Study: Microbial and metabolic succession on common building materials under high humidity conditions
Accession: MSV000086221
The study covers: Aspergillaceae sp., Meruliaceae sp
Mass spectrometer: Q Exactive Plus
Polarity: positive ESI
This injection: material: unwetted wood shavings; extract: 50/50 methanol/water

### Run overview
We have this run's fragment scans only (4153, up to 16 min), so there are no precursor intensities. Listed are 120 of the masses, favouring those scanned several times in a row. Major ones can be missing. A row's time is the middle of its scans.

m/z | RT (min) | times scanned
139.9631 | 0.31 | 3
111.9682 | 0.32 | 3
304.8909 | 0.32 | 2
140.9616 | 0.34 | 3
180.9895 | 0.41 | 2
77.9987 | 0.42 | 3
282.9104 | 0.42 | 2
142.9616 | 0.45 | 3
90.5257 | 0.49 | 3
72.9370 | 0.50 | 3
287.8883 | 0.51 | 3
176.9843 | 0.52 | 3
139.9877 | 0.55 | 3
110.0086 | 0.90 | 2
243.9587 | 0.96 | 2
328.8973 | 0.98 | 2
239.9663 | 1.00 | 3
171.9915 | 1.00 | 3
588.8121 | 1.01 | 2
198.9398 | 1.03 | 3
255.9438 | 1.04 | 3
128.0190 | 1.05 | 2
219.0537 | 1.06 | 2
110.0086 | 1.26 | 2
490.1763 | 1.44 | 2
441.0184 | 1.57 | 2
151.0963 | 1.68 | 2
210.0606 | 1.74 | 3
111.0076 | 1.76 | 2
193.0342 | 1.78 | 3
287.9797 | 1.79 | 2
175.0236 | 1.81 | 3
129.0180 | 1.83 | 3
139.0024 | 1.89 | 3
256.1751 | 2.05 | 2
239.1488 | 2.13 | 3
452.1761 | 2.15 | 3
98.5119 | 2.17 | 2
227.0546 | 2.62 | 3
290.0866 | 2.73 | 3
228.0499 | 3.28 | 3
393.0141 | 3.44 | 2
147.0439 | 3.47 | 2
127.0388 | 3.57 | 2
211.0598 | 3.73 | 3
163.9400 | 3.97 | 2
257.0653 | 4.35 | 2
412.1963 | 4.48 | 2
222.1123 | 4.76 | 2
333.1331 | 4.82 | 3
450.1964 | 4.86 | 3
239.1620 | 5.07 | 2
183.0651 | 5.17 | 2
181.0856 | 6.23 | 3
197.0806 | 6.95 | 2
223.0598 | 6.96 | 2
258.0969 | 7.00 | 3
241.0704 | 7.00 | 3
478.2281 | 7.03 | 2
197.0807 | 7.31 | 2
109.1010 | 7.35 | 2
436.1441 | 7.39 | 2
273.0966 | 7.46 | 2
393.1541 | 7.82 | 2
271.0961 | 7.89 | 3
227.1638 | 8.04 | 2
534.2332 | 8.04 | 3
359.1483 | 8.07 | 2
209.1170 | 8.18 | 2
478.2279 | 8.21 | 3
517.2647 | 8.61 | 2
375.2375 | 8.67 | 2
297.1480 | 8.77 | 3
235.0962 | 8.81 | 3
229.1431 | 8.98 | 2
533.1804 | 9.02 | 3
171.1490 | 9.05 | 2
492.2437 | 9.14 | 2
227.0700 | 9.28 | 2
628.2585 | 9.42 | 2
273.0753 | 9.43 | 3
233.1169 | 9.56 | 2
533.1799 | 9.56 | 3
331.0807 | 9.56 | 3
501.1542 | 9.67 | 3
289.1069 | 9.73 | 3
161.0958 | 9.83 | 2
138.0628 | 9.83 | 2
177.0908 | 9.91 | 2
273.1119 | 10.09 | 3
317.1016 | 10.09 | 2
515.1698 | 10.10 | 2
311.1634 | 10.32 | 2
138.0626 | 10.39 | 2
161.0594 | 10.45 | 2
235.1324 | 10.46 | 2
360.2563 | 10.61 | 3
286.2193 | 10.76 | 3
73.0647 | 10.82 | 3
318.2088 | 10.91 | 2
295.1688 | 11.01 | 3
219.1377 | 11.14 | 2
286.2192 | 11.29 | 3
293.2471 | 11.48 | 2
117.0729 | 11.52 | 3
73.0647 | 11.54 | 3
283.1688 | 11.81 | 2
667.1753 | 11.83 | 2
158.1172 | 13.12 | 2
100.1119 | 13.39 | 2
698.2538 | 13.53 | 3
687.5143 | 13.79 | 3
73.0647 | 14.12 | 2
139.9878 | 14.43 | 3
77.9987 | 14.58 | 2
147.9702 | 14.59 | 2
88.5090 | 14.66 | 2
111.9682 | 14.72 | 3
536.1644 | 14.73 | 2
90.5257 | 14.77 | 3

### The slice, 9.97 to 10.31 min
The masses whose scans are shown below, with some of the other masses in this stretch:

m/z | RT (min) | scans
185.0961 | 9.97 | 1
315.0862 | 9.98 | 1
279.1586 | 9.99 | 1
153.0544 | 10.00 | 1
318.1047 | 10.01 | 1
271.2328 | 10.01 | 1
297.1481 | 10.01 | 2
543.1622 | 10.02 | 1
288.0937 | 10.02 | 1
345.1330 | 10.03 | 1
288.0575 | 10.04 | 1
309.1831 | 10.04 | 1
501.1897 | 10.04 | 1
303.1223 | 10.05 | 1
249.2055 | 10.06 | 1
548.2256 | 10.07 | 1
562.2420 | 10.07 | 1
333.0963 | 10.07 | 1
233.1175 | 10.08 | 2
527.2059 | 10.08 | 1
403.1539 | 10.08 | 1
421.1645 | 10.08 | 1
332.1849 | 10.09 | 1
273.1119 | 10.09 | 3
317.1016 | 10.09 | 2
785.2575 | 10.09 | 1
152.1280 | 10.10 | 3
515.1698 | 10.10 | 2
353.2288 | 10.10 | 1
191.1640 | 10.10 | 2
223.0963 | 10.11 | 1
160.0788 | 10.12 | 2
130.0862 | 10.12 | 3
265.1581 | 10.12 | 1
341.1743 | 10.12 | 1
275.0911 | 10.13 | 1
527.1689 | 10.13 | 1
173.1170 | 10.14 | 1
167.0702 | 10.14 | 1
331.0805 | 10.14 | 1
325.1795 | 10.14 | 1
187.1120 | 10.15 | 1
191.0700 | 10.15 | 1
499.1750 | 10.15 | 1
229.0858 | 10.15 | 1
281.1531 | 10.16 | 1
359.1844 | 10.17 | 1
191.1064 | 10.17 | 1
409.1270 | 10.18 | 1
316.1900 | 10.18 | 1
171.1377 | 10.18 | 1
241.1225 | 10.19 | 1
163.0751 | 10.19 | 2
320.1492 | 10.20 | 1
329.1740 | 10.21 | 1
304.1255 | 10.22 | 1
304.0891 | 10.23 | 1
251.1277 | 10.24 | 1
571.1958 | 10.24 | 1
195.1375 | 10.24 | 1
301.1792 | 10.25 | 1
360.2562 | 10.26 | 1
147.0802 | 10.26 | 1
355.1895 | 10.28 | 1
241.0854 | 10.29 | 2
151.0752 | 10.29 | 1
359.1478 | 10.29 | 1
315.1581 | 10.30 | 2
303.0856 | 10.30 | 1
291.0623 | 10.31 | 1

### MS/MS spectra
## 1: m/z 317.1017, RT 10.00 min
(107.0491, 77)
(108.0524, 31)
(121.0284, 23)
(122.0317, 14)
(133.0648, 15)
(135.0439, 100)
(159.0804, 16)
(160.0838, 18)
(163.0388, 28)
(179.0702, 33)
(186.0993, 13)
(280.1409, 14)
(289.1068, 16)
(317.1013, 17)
Likely formula C17H16O6 ([M+H]+, ion C17H17O6+). Confidence 0.85.
Chance of each structure for C17H16O6 [M+H]+:
  COc1cc(C2COc3cc(O)ccc3C2=O)cc(OC)c1O: 10%
  violanone, COc1ccc(C2COc3cc(O)ccc3C2=O)c(OC)c1O: 9%
  COc1cc(C2COc3cc(O)ccc3C2=O)cc(O)c1OC (in silico): 8%
  something else: 73%
Peak assignments:
  107.0491 C7H7O+
  121.0284 C7H5O2+ (C10H12O4 lost)
  133.0648 C9H9O+ (C8H8O5 lost)
  135.0439 C8H7O2+ (C9H10O4 lost)
  159.0804 C11H11O+ (C6H6O5 lost)
  163.0388 C9H7O3+ (C8H10O3 lost)
  179.0702 C10H11O3+ (C7H6O3 lost)
  289.1068 C16H17O5+ (CO lost)
  317.1013 C17H17O6+ precursor

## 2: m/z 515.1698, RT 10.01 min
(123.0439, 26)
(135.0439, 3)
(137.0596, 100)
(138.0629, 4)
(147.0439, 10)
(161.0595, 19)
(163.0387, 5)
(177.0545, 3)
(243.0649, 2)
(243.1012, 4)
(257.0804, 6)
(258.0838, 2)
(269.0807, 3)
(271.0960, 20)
The ion is C30H27O8+. A better scan would help confirm this. Confidence 0.97.
Peak assignments:
  123.0439 C7H7O2+
  137.0596 C8H9O2+
  147.0439 C9H7O2+
  161.0595 C10H9O2+
  163.0387 C9H7O3+
  243.1012 C15H15O3+
  257.0804 C15H13O4+
  271.0960 C16H15O4+

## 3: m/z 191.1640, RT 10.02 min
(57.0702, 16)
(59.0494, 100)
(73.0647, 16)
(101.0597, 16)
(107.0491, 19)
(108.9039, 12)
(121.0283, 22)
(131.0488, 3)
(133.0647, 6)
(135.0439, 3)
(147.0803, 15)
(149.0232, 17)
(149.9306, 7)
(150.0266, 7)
Likely formula C10H22O3 ([M+H]+, ion C10H23O3+). Confidence 0.89. Likely class: Organooxygen compounds.
Peak assignments:
  57.0702 C4H9+ (C6H14O3 lost)
  59.0494 C3H7O+ (C7H16O2 lost)
  73.0647 C4H9O+ (C6H14O2 lost)
  101.0597 C5H9O2+

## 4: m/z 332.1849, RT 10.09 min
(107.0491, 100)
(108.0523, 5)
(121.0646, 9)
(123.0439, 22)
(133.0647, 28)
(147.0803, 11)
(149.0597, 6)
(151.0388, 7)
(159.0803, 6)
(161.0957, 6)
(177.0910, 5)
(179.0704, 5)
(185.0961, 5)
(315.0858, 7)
Likely formula C19H22O4 ([M+NH4]+, ion C19H26NO4+). Confidence 0.96.
Chance of each structure for C19H22O4 [M+NH4]+:
  7-(3,4-dihydroxyphenyl)-1-(4-hydroxyphenyl)heptan-3-one, O=C(CCCCc1ccc(O)c(O)c1)CCc1ccc(O)cc1: 12%
  Oc1ccc(C=CCCC(O)CCc2ccc(O)c(O)c2)cc1: 11%
  something else: 77%
Peak assignments:
  107.0491 C7H7O+
  121.0646 C8H9O+
  123.0439 C7H7O2+
  133.0647 C9H9O+ (C10H17NO3 lost)
  147.0803 C10H11O+ (C9H15NO3 lost)
  149.0597 C9H9O2+ (C10H17NO2 lost)
  151.0388 C8H7O3+ (C11H19NO lost)
  159.0803 C11H11O+ (C8H15NO3 lost)
  161.0957 C11H13O+ (C8H13NO3 lost)
  177.0910 C11H13O2+ (C8H13NO2 lost)
  179.0704 C10H11O3+ (C9H15NO lost)
  185.0961 C13H13O+ (C6H13NO3 lost)

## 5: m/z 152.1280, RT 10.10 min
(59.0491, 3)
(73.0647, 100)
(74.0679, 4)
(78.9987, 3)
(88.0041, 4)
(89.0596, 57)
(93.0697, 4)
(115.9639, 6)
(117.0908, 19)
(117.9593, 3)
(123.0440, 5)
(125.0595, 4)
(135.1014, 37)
[M+NH4]+ of C6H14O3; best candidate, uncertain: 2-(2-Ethoxyethoxy)ethanol, CCOCCOCCO. Confidence 0.65. Likely class: Organooxygen compounds.
Chance of each structure for C6H14O3 [M+NH4]+:
  2-(2-Ethoxyethoxy)ethanol, CCOCCOCCO: 65%
  something else: 35%
Peak assignments:
  73.0647 C4H9O+
  89.0596 C4H9O2+
  117.0908 C6H13O2+ (H2O + NH3 lost)
  135.1014 C6H15O3+ (NH3 lost)

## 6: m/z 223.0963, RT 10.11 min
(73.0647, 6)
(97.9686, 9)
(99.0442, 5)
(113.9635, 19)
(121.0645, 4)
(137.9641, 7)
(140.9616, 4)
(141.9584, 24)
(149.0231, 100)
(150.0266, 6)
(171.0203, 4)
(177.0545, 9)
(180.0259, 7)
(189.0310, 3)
[M+H]+ of C12H14O4; best candidate, uncertain: Diethyl phthalate, CCOC(=O)c1ccccc1C(=O)OCC. Confidence 0.62. Likely class: Benzene and substituted derivatives.
Chance of each structure for C12H14O4 [M+H]+:
  Diethyl phthalate, CCOC(=O)c1ccccc1C(=O)OCC: 62%
  something else: 38%
Peak assignments:
  73.0647 C4H9O+ (C8H6O3 lost)
  99.0442 C5H7O2+ (C7H8O2 lost)
  149.0231 C8H5O3+ (C4H10O lost)
  177.0545 C10H9O3+ (C2H6O lost)

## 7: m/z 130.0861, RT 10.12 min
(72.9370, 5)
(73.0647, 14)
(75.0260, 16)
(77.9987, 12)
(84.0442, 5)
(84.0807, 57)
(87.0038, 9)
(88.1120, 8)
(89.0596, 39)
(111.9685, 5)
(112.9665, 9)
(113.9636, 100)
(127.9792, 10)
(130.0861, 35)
The ion is C6H12NO2+.

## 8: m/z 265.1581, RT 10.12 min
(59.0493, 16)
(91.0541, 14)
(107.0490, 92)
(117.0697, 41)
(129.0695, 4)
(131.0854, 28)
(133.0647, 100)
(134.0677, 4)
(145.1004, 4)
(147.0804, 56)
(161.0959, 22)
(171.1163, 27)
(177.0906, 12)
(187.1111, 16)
The ion is C19H21O+. Confidence 1.00.
Peak assignments:
  59.0493 C3H7O+
  91.0541 C7H7+ (C12H14O lost)
  107.0490 C7H7O+ (C12H14 lost)
  117.0697 C9H9+ (C10H12O lost)
  129.0695 C10H9+ (C9H12O lost)
  131.0854 C10H11+ (C9H10O lost)
  133.0647 C9H9O+ (C10H12 lost)
  147.0804 C10H11O+ (C9H10 lost)
  161.0959 C11H13O+ (C8H8 lost)
  171.1163 C13H15+ (C6H6O lost)
  187.1111 C13H15O+ (C6H6 lost)

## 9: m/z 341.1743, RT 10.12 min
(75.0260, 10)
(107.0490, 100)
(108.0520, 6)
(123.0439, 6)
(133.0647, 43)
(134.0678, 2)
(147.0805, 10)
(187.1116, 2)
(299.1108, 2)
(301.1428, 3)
Likely formula C21H24O4 ([M+H]+, ion C21H25O4+). Confidence 0.71.
Peak assignments:
  107.0490 C7H7O+
  123.0439 C7H7O2+
  133.0647 C9H9O+
  147.0805 C10H11O+ (C11H14O3 lost)

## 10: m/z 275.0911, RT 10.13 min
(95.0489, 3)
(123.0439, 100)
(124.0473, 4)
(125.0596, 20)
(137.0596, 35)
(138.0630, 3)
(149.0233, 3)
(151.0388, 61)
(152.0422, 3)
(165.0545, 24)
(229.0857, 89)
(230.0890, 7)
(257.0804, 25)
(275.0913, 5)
Likely formula C15H14O5 ([M+H]+, ion C15H15O5+). Confidence 1.00. Likely class: Stilbenes.
Peak assignments:
  123.0439 C7H7O2+ (C8H8O3 lost)
  125.0596 C7H9O2+ (C8H6O3 lost)
  137.0596 C8H9O2+ (C7H6O3 lost)
  151.0388 C8H7O3+ (C7H8O2 lost)
  165.0545 C9H9O3+ (C6H6O2 lost)
  229.0857 C14H13O3+ (CH2O2 lost)
  257.0804 C15H13O4+ (H2O lost)
  275.0913 C15H15O5+ precursor

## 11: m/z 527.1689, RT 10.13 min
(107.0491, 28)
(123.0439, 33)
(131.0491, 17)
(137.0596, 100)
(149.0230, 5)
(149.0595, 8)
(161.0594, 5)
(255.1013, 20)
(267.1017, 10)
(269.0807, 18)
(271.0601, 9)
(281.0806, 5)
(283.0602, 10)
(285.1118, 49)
Formula candidates: C31H27O8+, score 0.58. If C31H27O8+: fragments: 285.1118 C17H17O4+, 283.0602 C16H11O5+, 281.0806 C17H13O4+, 271.0601 C15H11O5+, 269.0807 C16H13O4+, 267.1017 C17H15O3+, 255.1013 C16H15O3+, 161.0594 C10H9O2+, 149.0595 C9H9O2+, 149.0230 C8H5O3+, 137.0596 C8H9O2+, 131.0491 C9H7O+, 123.0439 C7H7O2+, 107.0491 C7H7O+.

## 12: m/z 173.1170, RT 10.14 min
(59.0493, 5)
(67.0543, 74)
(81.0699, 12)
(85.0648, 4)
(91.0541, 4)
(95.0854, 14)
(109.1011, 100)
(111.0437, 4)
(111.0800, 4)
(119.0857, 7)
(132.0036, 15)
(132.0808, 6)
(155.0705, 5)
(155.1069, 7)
Likely formula C9H16O3 ([M+H]+, ion C9H17O3+). Confidence 0.98.
Peak assignments:
  59.0493 C3H7O+ (C6H10O2 lost)
  67.0543 C5H7+ (C4H10O3 lost)
  81.0699 C6H9+ (C3H8O3 lost)
  91.0541 C7H7+
  95.0854 C7H11+ (C2H6O3 lost)
  109.1011 C8H13+ (CH2O2 + H2O lost)
  119.0857 C9H11+ (3 H2O lost)
  155.1069 C9H15O2+ (H2O lost)

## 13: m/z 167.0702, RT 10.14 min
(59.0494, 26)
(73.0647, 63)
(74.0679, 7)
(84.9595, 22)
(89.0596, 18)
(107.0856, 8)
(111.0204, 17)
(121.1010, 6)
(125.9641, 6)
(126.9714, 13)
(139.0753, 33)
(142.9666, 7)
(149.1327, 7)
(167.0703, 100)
Likely formula C9H10O3 ([M+H]+, ion C9H11O3+).

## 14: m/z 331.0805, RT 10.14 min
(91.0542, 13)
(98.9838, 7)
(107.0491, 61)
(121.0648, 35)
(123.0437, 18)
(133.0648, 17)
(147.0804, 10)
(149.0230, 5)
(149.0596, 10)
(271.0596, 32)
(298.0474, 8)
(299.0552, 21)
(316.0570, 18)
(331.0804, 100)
The ion is C17H15O7+. Confidence 0.94.
Peak assignments:
  91.0542 C7H7+
  107.0491 C7H7O+
  121.0648 C8H9O+
  123.0437 C7H7O2+
  133.0648 C9H9O+ (C8H6O6 lost)
  147.0804 C10H11O+ (C7H4O6 lost)
  149.0230 C8H5O3+ (C9H10O4 lost)
  149.0596 C9H9O2+ (C8H6O5 lost)
  271.0596 C15H11O5+ (C2H4O2 lost)
  298.0474 C16H10O6+•
  299.0552 C16H11O6+ (CH4O lost)
  316.0570 C16H12O7+•
  331.0804 C17H15O7+ precursor

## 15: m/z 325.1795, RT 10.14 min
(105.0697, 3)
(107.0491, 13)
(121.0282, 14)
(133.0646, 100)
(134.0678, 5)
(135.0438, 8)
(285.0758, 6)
The ion is C21H25O3+. Confidence 0.95.
Peak assignments:
  107.0491 C7H7O+
  121.0282 C7H5O2+
  133.0646 C9H9O+ (C12H16O2 lost)
  135.0438 C8H7O2+ (C13H18O lost)

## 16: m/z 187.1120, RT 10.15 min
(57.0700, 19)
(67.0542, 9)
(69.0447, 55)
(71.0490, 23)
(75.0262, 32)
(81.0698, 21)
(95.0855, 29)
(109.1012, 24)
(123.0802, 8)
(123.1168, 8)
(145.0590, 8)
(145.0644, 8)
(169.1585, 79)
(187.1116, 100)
Tentative composition C13H15O+. Possibly formed in the source.

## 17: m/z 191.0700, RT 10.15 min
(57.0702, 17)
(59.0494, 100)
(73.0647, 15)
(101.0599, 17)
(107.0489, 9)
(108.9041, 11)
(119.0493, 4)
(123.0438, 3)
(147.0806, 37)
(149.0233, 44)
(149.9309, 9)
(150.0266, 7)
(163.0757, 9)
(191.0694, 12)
The ion is C11H11O3+. Confidence 0.97.
Peak assignments:
  59.0494 C3H7O+ (C8H4O2 lost)
  107.0489 C7H7O+ (C4H4O2 lost)
  147.0806 C10H11O+ (CO2 lost)
  149.0233 C8H5O3+ (C3H6 lost)
  163.0757 C10H11O2+ (CO lost)
  191.0694 C11H11O3+ precursor

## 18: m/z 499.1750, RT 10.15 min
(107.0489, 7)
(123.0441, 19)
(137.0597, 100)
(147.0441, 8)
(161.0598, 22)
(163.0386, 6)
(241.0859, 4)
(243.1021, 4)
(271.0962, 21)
Tentative composition C30H27O7+. Confidence 0.73.
Peak assignments:
  107.0489 C7H7O+
  123.0441 C7H7O2+
  137.0597 C8H9O2+
  147.0441 C9H7O2+
  161.0598 C10H9O2+
  163.0386 C9H7O3+
  243.1021 C15H15O3+
  271.0962 C16H15O4+

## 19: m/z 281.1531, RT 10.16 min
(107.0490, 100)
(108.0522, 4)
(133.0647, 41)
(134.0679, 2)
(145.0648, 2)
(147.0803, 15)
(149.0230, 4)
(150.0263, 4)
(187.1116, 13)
The ion is C19H21O2+. Confidence 0.98.
Peak assignments:
  107.0490 C7H7O+ (C12H14O lost)
  133.0647 C9H9O+ (C10H12O lost)
  147.0803 C10H11O+ (C9H10O lost)
  187.1116 C13H15O+ (C6H6O lost)

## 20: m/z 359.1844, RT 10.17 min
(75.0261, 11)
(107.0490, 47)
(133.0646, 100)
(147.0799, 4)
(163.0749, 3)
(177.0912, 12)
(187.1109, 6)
Likely formula C21H26O5 ([M+H]+, ion C21H27O5+). Confidence 0.85.
Chance of each structure for C21H26O5 [M+H]+:
  CC(=O)OC(CCc1ccc(O)cc1)CC(O)CCc1ccc(O)cc1: 36%
  3,7-dihydroxy-1,9-bis(4-hydroxyphenyl)nonan-5-one, O=C(CC(O)CCc1ccc(O)cc1)CC(O)CCc1ccc(O)cc1: 10%
  something else: 54%
Peak assignments:
  107.0490 C7H7O+
  133.0646 C9H9O+
  177.0912 C11H13O2+ (C10H14O3 lost)
  187.1109 C13H15O+ (C8H12O4 lost)

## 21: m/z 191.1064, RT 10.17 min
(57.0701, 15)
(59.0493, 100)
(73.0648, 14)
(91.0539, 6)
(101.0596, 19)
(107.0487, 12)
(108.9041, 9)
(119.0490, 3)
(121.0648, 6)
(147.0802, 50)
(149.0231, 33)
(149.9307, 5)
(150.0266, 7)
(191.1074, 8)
The ion is C12H15O2+. Confidence 0.99.
Peak assignments:
  57.0701 C4H9+ (C8H6O2 lost)
  59.0493 C3H7O+ (C9H8O lost)
  73.0648 C4H9O+ (C8H6O lost)
  91.0539 C7H7+ (C5H8O2 lost)
  101.0596 C5H9O2+ (C7H6 lost)
  107.0487 C7H7O+ (C5H8O lost)
  121.0648 C8H9O+ (C4H6O lost)
  147.0802 C10H11O+ (C2H4O lost)
  191.1074 C12H15O2+ precursor

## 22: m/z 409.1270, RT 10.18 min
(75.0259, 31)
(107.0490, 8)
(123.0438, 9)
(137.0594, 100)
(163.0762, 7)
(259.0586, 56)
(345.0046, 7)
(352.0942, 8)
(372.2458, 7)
Formula candidates: C15H25N2O9S+, score 0.30. Low-mass fragments fit 107.0490 C7H7O+.

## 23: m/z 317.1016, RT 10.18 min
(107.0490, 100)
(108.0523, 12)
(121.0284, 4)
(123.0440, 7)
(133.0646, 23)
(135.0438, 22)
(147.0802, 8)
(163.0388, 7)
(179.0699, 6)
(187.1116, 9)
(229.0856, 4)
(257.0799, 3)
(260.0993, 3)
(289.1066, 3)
Likely formula C17H16O6 ([M+H]+, ion C17H17O6+). A better scan would help confirm this. Confidence 0.88.
Chance of each structure for C17H16O6 [M+H]+:
  COc1cc(O)c2c(c1)OC(c1ccc(O)cc1)C(OC)C2=O: 24%
  COc1cc(O)cc2c1C(=O)C(OC)C(c1ccc(O)cc1)O2 (in silico): 4%
  Persicogenin, COc1cc(O)c2c(c1)OC(c1ccc(OC)c(O)c1)CC2=O: 3%
  COc1cc(O)c2c(c1)OC(Cc1ccc(O)cc1)(OC)C2=O (in silico): 3%
  something else: 66%
Peak assignments:
  107.0490 C7H7O+
  121.0284 C7H5O2+ (C10H12O4 lost)
  123.0440 C7H7O2+ (C10H10O4 lost)
  133.0646 C9H9O+ (C8H8O5 lost)
  135.0438 C8H7O2+ (C9H10O4 lost)
  147.0802 C10H11O+ (C7H6O5 lost)
  163.0388 C9H7O3+ (C8H10O3 lost)
  179.0699 C10H11O3+ (C7H6O3 lost)
  187.1116 C13H15O+ (C4H2O5 lost)

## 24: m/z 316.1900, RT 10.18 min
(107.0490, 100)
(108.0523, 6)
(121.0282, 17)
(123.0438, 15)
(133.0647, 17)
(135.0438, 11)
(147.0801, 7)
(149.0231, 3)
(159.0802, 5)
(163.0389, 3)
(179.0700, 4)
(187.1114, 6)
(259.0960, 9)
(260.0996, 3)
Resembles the [M+NH4]+ spectrum of 1-(3,4-dihydroxyphenyl)-7-(4-hydroxyphenyl)heptan-3-one (O=C(CCCCc1ccc(O)cc1)CCc1ccc(O)c(O)c1, m/z 332.1856); the precursor differs by -O. Ion C19H26NO3+, neutral C19H22O3. The scaffold is a hypothesis.
Peak assignments:
  107.0490 C7H7O+
  123.0438 C7H7O2+ (C12H19NO lost)
  133.0647 C9H9O+ (C10H17NO2 lost)
  147.0801 C10H11O+ (C9H15NO2 lost)
  187.1114 C13H15O+ (C6H11NO2 lost)

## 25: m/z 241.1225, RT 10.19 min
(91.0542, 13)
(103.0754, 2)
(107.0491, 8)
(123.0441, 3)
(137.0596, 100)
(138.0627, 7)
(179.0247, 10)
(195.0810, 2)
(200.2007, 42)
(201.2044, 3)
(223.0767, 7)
The ion is C16H17O2+. Confidence 1.00.
Peak assignments:
  91.0542 C7H7+ (C9H10O2 lost)
  107.0491 C7H7O+ (C9H10O lost)
  137.0596 C8H9O2+ (C8H8 lost)

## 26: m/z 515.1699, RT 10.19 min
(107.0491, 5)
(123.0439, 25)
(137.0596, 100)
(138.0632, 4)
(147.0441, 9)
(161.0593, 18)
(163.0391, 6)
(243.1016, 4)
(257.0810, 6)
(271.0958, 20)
Formula candidates: C18H31N2O15+, score 0.30. Low-mass fragments fit 123.0439 C7H7O2+, 107.0491 C7H7O+.

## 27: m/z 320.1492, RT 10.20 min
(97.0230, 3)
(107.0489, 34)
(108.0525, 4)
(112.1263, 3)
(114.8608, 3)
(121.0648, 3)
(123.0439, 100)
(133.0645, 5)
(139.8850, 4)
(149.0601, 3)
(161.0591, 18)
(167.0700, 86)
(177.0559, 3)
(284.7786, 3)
Likely formula C17H18O5 ([M+NH4]+, ion C17H22NO5+). Confidence 0.96.
Chance of each structure for C17H18O5 [M+NH4]+:
  COc1ccc(C2COc3cc(O)ccc3C2)c(OC)c1O: 40%
  3-(2-Hydroxy-3,4-dimethoxyphenyl)-7-chromanol, COc1ccc(C2COc3cc(O)ccc3C2)c(O)c1OC: 12%
  something else: 48%
Peak assignments:
  107.0489 C7H7O+
  123.0439 C7H7O2+ (C10H15NO3 lost)
  133.0645 C9H9O+ (C8H13NO4 lost)
  161.0591 C10H9O2+ (C7H13NO3 lost)
  167.0700 C9H11O3+ (C8H11NO2 lost)

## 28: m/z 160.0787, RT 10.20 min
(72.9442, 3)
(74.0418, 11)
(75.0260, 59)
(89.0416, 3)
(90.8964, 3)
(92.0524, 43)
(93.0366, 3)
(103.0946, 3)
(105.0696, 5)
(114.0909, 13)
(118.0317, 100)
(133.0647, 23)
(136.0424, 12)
Tentative composition C7H14NOS+. Confidence 0.57.
Peak assignments:
  75.0260 C3H7S+ (C4H7NO lost)
  92.0524 C3H10NS+ (C4H4O lost)
  114.0909 C6H12NO+ (CH2S lost)
  118.0317 C4H8NOS+ (C3H6 lost)

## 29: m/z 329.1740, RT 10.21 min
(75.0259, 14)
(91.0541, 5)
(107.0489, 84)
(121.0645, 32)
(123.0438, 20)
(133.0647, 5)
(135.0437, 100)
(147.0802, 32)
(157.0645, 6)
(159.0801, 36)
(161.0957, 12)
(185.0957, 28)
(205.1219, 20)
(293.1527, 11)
The ion is C20H25O4+. Confidence 1.00.
Peak assignments:
  91.0541 C7H7+
  107.0489 C7H7O+
  121.0645 C8H9O+
  123.0438 C7H7O2+
  133.0647 C9H9O+ (C11H16O3 lost)
  135.0437 C8H7O2+ (C12H18O2 lost)
  147.0802 C10H11O+ (C10H14O3 lost)
  157.0645 C11H9O+ (C9H16O3 lost)
  159.0801 C11H11O+ (C9H14O3 lost)
  161.0957 C11H13O+ (C9H12O3 lost)
  185.0957 C13H13O+ (C7H12O3 lost)
  205.1219 C13H17O2+ (C7H8O2 lost)
  293.1527 C20H21O2+ (2 H2O lost)

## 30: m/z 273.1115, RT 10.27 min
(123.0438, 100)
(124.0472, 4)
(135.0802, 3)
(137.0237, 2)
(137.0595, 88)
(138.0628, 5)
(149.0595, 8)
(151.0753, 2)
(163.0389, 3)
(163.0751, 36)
The ion is C16H17O4+. Confidence 1.00. Likely class: Isoflavonoids.
Peak assignments:
  123.0438 C7H7O2+ (C9H10O2 lost)
  137.0595 C8H9O2+ (C8H8O2 lost)
  149.0595 C9H9O2+ (C7H8O2 lost)
  163.0751 C10H11O2+ (C6H6O2 lost)

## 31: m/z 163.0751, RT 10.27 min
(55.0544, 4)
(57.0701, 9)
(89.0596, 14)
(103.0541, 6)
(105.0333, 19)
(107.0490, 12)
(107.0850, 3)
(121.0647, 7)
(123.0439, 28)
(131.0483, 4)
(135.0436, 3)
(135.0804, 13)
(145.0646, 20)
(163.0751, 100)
The ion is C10H11O2+. Confidence 1.00.
Peak assignments:
  55.0544 C4H7+ (C6H4O2 lost)
  103.0541 C8H7+ (C2H4O2 lost)
  105.0333 C7H5O+ (C3H6O lost)
  107.0490 C7H7O+ (C3H4O lost)
  107.0850 C8H11+ (C2O2 lost)
  121.0647 C8H9O+ (C2H2O lost)
  123.0439 C7H7O2+ (C3H4 lost)
  131.0483 C9H7O+ (CH4O lost)
  135.0436 C8H7O2+ (C2H4 lost)
  135.0804 C9H11O+ (CO lost)
  145.0646 C10H9O+ (H2O lost)
  163.0751 C10H11O2+ precursor

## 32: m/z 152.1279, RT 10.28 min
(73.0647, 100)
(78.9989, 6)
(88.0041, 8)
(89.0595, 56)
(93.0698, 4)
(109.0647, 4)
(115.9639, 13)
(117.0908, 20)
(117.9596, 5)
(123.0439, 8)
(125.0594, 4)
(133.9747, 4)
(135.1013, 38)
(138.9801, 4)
[M+NH4]+ of C6H14O3; best candidate, uncertain: 2-(2-Ethoxyethoxy)ethanol, CCOCCOCCO. Confidence 0.66. Likely class: Organooxygen compounds.
Chance of each structure for C6H14O3 [M+NH4]+:
  2-(2-Ethoxyethoxy)ethanol, CCOCCOCCO: 66%
  something else: 34%
Peak assignments:
  73.0647 C4H9O+
  89.0595 C4H9O2+
  117.0908 C6H13O2+ (H2O + NH3 lost)
  135.1013 C6H15O3+ (NH3 lost)

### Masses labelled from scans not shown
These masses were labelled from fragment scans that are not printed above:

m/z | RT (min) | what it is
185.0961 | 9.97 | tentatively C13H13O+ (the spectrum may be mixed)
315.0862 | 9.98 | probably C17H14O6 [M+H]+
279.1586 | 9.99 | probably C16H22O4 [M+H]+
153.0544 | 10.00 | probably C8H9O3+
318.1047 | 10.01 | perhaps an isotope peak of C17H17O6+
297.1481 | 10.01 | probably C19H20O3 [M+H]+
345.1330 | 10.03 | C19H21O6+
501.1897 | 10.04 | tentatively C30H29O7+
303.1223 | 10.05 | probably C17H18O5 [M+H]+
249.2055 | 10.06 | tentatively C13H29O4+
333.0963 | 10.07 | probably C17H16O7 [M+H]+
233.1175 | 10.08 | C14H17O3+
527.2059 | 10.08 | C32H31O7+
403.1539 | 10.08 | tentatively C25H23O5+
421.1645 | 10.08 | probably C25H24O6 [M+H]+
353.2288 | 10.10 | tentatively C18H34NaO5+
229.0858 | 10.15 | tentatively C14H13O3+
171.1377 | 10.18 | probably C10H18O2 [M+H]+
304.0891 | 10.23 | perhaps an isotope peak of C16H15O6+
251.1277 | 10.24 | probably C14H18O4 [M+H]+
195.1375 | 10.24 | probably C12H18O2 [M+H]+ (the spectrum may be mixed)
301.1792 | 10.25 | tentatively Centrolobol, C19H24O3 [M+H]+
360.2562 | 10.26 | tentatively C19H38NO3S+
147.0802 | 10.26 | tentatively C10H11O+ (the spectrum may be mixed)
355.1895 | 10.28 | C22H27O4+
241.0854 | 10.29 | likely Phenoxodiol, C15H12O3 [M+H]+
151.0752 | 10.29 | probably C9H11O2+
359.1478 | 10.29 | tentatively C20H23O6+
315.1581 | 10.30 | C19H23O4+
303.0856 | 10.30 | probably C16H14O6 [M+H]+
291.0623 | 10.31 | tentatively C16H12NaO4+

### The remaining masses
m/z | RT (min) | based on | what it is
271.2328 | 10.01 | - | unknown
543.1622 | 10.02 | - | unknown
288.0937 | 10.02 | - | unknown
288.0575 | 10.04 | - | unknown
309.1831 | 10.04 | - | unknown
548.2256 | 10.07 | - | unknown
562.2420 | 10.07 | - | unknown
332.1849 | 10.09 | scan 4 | probably C19H22O4 [M+NH4]+
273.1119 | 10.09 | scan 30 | C16H17O4+
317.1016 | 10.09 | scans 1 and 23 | probably C17H16O6 [M+H]+
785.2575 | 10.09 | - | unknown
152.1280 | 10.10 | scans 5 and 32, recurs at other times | tentatively 2-(2-Ethoxyethoxy)ethanol, C6H14O3 [M+NH4]+, usually a lab contaminant (perhaps background, or a peak's tail)
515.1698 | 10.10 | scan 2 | probably C30H27O8+
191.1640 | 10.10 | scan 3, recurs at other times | probably C10H22O3 [M+H]+ (perhaps background, or a peak's tail)
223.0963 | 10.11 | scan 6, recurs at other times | tentatively Diethyl phthalate, C12H14O4 [M+H]+, usually a lab contaminant (perhaps background, or a peak's tail)
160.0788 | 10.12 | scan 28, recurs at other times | tentatively C7H14NOS+ (perhaps background, or a peak's tail)
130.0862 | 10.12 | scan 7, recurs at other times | probably C6H12NO2+ (perhaps background, or a peak's tail)
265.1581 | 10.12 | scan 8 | C19H21O+
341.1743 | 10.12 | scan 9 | probably C21H24O4 [M+H]+
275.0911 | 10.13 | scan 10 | probably C15H14O5 [M+H]+
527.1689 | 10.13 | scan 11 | unknown
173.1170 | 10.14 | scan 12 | probably C9H16O3 [M+H]+
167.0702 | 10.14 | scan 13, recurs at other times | probably C9H10O3 [M+H]+ (perhaps background, or a peak's tail)
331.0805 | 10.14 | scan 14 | C17H15O7+
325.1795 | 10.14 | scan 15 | C21H25O3+
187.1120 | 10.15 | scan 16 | tentatively C13H15O+
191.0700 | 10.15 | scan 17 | C11H11O3+
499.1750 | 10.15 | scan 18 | tentatively C30H27O7+
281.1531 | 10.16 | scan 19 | C19H21O2+
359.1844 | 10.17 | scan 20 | probably C21H26O5 [M+H]+
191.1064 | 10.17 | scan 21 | C12H15O2+
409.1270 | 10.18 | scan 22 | unknown
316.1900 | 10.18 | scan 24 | probably C19H22O3 [M+NH4]+
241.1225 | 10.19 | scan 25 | C16H17O2+
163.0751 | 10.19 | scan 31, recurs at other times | C10H11O2+ (perhaps background, or a peak's tail)
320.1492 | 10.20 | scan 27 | probably C17H18O5 [M+NH4]+
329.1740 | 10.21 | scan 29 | C20H25O4+
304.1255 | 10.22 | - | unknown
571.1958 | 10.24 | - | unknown